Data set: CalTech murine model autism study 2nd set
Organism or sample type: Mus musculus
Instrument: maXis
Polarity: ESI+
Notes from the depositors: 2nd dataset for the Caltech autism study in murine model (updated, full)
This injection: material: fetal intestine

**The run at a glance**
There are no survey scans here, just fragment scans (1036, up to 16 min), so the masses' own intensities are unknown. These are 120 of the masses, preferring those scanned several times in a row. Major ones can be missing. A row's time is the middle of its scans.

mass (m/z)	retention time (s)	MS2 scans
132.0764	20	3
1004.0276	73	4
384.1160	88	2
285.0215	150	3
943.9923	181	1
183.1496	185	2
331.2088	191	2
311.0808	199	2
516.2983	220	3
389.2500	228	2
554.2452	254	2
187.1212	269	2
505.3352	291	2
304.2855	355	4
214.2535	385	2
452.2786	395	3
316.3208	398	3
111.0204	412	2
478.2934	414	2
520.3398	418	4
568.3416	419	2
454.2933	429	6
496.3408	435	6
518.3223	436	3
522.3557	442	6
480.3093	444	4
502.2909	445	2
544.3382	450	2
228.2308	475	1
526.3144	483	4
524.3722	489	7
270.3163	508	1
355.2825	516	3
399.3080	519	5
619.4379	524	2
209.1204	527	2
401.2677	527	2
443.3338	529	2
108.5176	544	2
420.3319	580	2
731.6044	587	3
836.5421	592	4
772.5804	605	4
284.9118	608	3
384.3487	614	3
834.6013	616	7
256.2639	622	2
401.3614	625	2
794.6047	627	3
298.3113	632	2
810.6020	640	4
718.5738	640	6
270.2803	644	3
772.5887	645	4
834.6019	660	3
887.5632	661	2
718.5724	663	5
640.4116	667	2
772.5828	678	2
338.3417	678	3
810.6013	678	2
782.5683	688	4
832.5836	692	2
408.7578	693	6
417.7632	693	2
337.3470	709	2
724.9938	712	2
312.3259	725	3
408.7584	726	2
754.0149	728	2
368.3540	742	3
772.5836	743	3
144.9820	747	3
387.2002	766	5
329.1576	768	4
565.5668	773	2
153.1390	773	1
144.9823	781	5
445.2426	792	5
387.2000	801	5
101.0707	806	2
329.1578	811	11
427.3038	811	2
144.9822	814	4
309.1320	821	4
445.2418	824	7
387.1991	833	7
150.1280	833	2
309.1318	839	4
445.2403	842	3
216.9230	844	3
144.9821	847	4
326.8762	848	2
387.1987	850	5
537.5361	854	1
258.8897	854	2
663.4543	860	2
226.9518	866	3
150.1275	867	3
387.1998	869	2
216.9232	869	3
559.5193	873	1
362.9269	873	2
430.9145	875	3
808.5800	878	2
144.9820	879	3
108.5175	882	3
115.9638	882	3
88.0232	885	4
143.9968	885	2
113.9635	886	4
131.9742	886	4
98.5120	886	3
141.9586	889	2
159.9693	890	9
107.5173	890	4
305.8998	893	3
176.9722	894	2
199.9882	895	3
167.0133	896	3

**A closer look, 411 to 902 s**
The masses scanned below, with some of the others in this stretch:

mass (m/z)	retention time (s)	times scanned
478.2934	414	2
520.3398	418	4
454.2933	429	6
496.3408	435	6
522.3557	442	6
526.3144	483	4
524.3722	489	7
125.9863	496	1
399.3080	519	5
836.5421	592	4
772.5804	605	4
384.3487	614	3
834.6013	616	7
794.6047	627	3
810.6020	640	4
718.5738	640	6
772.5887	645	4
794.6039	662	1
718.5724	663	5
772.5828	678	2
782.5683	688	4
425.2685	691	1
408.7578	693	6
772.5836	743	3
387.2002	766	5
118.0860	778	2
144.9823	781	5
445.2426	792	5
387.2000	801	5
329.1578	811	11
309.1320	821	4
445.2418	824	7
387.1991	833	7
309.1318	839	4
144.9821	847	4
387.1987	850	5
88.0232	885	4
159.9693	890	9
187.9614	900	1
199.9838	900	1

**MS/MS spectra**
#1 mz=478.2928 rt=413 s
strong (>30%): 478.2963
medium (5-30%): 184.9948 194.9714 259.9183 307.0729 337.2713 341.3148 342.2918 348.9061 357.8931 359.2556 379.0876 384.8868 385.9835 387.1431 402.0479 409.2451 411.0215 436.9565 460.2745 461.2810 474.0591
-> lysophosphatidylethanolamine; LPE 18:2; C23H44NO7P; [M+H]+.

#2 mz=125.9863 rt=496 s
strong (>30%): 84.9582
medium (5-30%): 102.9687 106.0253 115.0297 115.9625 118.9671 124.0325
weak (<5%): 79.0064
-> Probably not a sample metabolite as such: calcium adduct ion, CaC3H4NO2+. A better scan would help confirm this. (p = 0.79)

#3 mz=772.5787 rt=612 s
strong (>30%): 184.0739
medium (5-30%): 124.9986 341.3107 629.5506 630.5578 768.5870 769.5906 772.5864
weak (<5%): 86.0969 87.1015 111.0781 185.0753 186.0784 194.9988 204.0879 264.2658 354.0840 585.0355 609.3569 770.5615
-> Ion formula probably C43H81NO8P+. What was isolated is the M+2 isotope of that ion. (p = 0.60)

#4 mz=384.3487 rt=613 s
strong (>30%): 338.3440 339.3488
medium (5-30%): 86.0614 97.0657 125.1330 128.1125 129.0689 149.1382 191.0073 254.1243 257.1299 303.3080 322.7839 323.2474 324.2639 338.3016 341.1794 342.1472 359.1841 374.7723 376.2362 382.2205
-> Ion formula C23H46NO3+; adduct and structure open. (p = 0.93).
Peak formulas, by exact mass:
86.0614: C4H8NO+
97.0657: C6H9O+
125.1330: C9H17+
129.0689: C10H9+
338.3440: C22H44NO+ (loss of CH2O2)

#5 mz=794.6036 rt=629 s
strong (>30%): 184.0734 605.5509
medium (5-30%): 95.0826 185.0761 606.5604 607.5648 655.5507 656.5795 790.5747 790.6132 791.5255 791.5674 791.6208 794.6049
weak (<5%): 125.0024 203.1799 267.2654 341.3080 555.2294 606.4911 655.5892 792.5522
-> [M+H]+ of PC O-38:5, C46H84NO7P (rule-based lipid annotation).
Peak formulas, by exact mass:
184.0734: C5H15NO4P+
203.1799: C15H23+
605.5509: C39H73O4+
794.6049: precursor

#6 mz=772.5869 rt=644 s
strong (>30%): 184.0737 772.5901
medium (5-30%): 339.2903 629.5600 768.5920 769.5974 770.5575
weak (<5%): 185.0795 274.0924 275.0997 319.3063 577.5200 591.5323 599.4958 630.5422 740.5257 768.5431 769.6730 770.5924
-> Ion formula C43H83NO8P+; adduct and structure open. (p = 0.99). Class: Glycerophospholipids.
Peak formulas, by exact mass:
184.0737: C5H15NO4P+
339.2903: C21H39O3+
772.5901: precursor

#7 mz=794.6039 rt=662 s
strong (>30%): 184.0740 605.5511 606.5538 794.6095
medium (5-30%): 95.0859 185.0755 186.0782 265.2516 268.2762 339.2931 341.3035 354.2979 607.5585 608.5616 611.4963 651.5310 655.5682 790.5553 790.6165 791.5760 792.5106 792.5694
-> ether phosphatidylcholine; PC O-38:5; C46H84NO7P; [M+H]+.
Peak formulas, by exact mass:
95.0859: C7H11+
184.0740: C5H15NO4P+
265.2516: C18H33O+
341.3035: C21H41O3+
605.5511: C39H73O4+
655.5682: C43H75O4+
794.6095: precursor

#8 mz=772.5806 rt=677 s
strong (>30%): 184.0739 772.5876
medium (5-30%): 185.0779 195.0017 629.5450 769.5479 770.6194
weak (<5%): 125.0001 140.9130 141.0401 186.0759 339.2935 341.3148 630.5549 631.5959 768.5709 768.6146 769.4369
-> Ion formula probably C43H83NO8P+.
Peak formulas, by exact mass:
125.0001: C2H6O4P+
184.0739: C5H15NO4P+
772.5876: precursor

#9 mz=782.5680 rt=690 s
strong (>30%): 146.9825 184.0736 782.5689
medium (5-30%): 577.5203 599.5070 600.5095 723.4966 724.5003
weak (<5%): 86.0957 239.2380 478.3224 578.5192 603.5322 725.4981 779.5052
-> Ion formula C42H82NNaO8P+; adduct and structure open. (p = 0.97). Class: Glycerophospholipids.
Peak formulas, by exact mass:
86.0957: C5H12N+
146.9825: C2H5NaO4P+
599.5070: C39H67O4+
723.4966: C39H73NaO8P+ (loss of C3H9N)
782.5689: precursor

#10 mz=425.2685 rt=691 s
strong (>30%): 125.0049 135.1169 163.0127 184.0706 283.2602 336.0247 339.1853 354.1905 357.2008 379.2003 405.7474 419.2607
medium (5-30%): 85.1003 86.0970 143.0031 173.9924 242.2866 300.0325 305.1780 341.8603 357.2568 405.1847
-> Not annotated.

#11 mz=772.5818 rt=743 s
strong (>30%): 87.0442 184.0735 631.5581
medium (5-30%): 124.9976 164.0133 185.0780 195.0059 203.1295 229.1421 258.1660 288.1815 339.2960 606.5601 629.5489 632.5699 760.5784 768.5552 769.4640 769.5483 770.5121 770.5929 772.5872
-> Ion formula probably C43H83NO8P+. (p = 0.75).
Peak formulas, by exact mass:
87.0442: C4H7O2+
184.0735: C5H15NO4P+
195.0059: C5H8O6P+
203.1295: C10H19O4+
229.1421: C12H21O4+
288.1815: C14H26NO5+
629.5489: C41H73O4+
772.5872: precursor

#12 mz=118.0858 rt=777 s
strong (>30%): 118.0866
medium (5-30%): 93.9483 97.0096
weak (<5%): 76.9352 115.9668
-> Ion formula probably C5H12NO2+.

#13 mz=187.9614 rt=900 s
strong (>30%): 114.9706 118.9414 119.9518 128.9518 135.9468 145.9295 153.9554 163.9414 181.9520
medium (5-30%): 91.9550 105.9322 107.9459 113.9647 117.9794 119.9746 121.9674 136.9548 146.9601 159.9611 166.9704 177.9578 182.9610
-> Likely inorganic or metal-containing ion. A better scan would help confirm this. (p = 0.78)

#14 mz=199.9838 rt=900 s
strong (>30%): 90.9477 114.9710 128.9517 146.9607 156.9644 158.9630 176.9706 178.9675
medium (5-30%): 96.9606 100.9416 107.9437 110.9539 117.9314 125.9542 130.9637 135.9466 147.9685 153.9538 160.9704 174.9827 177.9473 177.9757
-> Likely inorganic or metal-containing ion. (p = 0.80)

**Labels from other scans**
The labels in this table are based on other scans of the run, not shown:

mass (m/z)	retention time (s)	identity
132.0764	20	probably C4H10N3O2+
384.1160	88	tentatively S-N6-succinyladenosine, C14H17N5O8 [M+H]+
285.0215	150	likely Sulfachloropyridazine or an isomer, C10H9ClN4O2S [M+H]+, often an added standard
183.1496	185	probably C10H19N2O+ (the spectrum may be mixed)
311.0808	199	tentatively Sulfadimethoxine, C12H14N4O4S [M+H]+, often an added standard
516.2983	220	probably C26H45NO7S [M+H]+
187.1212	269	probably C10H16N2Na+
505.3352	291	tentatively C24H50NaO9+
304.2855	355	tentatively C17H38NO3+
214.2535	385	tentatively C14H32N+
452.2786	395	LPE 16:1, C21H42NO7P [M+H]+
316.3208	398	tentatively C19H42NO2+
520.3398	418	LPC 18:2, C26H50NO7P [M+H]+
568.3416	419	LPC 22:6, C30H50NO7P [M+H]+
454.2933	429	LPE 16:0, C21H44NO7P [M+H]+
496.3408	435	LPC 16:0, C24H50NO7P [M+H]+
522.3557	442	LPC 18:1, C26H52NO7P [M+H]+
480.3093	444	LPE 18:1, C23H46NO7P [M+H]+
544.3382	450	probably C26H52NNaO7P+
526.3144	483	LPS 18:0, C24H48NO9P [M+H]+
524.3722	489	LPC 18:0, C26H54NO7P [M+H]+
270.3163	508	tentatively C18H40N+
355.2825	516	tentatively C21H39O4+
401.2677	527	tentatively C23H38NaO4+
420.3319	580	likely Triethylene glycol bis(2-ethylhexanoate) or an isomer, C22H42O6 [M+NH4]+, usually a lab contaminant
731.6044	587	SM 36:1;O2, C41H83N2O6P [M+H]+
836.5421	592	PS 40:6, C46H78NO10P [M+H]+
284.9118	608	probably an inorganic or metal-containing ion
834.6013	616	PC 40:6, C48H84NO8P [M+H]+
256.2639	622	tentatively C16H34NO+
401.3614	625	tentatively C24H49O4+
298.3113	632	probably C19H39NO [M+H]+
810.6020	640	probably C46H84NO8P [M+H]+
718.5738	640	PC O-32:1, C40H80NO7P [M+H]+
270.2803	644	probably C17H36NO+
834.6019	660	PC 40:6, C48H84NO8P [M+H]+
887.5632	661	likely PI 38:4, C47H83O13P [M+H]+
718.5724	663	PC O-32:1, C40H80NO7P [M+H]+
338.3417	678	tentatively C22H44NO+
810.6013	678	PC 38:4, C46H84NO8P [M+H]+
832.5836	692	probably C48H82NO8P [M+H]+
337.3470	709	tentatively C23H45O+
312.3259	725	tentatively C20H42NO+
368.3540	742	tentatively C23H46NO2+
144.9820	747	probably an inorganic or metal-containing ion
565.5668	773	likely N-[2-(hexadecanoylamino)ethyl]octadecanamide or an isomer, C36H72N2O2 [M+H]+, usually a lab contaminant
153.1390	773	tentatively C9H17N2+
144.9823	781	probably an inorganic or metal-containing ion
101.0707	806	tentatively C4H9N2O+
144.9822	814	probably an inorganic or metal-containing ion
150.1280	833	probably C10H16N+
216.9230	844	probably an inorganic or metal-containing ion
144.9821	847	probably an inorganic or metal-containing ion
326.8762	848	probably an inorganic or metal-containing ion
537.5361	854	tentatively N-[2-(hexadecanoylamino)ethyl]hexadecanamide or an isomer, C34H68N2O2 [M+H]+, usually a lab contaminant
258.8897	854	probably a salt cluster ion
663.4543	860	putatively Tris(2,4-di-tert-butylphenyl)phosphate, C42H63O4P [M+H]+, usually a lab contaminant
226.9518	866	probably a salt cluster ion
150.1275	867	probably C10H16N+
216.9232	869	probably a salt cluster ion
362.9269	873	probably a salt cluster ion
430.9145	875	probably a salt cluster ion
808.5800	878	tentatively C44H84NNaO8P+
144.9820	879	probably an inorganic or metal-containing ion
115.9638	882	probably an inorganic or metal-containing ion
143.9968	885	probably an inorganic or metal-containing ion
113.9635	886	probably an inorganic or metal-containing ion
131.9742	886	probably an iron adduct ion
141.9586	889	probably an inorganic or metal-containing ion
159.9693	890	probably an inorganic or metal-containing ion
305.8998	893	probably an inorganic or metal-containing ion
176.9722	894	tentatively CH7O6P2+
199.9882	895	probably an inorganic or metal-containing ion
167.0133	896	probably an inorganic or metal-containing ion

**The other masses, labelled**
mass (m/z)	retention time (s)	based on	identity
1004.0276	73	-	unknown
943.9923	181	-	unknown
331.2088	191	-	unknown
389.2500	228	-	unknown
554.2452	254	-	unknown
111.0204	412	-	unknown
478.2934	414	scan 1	LPE 18:2, C23H44NO7P [M+H]+
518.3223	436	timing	probably [M+Na]+ of the molecule that gives 496.3408 (LPC 16:0)
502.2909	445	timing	probably [M+Na]+ of the molecule that gives 480.3093 (LPE 18:1)
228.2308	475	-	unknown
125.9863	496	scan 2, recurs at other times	probably a calcium adduct ion (perhaps background, or a peak's tail)
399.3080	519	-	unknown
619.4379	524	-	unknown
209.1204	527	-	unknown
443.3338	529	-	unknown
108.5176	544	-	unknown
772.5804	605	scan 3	perhaps an isotope peak of C43H81NO8P+
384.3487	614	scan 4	C23H46NO3+
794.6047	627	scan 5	PC O-38:5, C46H84NO7P [M+H]+
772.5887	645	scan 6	C43H83NO8P+
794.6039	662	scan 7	PC O-38:5, C46H84NO7P [M+H]+
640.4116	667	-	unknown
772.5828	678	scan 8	tentatively C43H83NO8P+
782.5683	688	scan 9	C42H82NNaO8P+
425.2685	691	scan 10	unknown
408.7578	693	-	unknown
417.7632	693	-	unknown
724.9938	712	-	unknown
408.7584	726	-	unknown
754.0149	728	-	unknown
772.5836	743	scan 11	tentatively C43H83NO8P+
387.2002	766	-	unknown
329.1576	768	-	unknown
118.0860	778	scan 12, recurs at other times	tentatively C5H12NO2+ (perhaps background, or a peak's tail)
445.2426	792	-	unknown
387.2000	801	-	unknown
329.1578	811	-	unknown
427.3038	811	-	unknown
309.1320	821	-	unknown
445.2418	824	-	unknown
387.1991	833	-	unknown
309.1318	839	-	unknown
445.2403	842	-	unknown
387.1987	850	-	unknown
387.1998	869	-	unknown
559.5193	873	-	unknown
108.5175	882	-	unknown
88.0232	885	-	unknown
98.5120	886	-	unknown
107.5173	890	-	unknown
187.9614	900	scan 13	probably an inorganic or metal-containing ion
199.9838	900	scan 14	probably an inorganic or metal-containing ion

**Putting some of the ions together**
- At 435 s, 2 masses probably come from one molecule, LPC 16:0 (C24H50NO7P): 496.3408 [M+H]+ and 518.3223 [M+Na]+.
- At 444 s, 2 masses probably come from one molecule, LPE 18:1 (C23H46NO7P): 480.3093 [M+H]+ and 502.2909 [M+Na]+.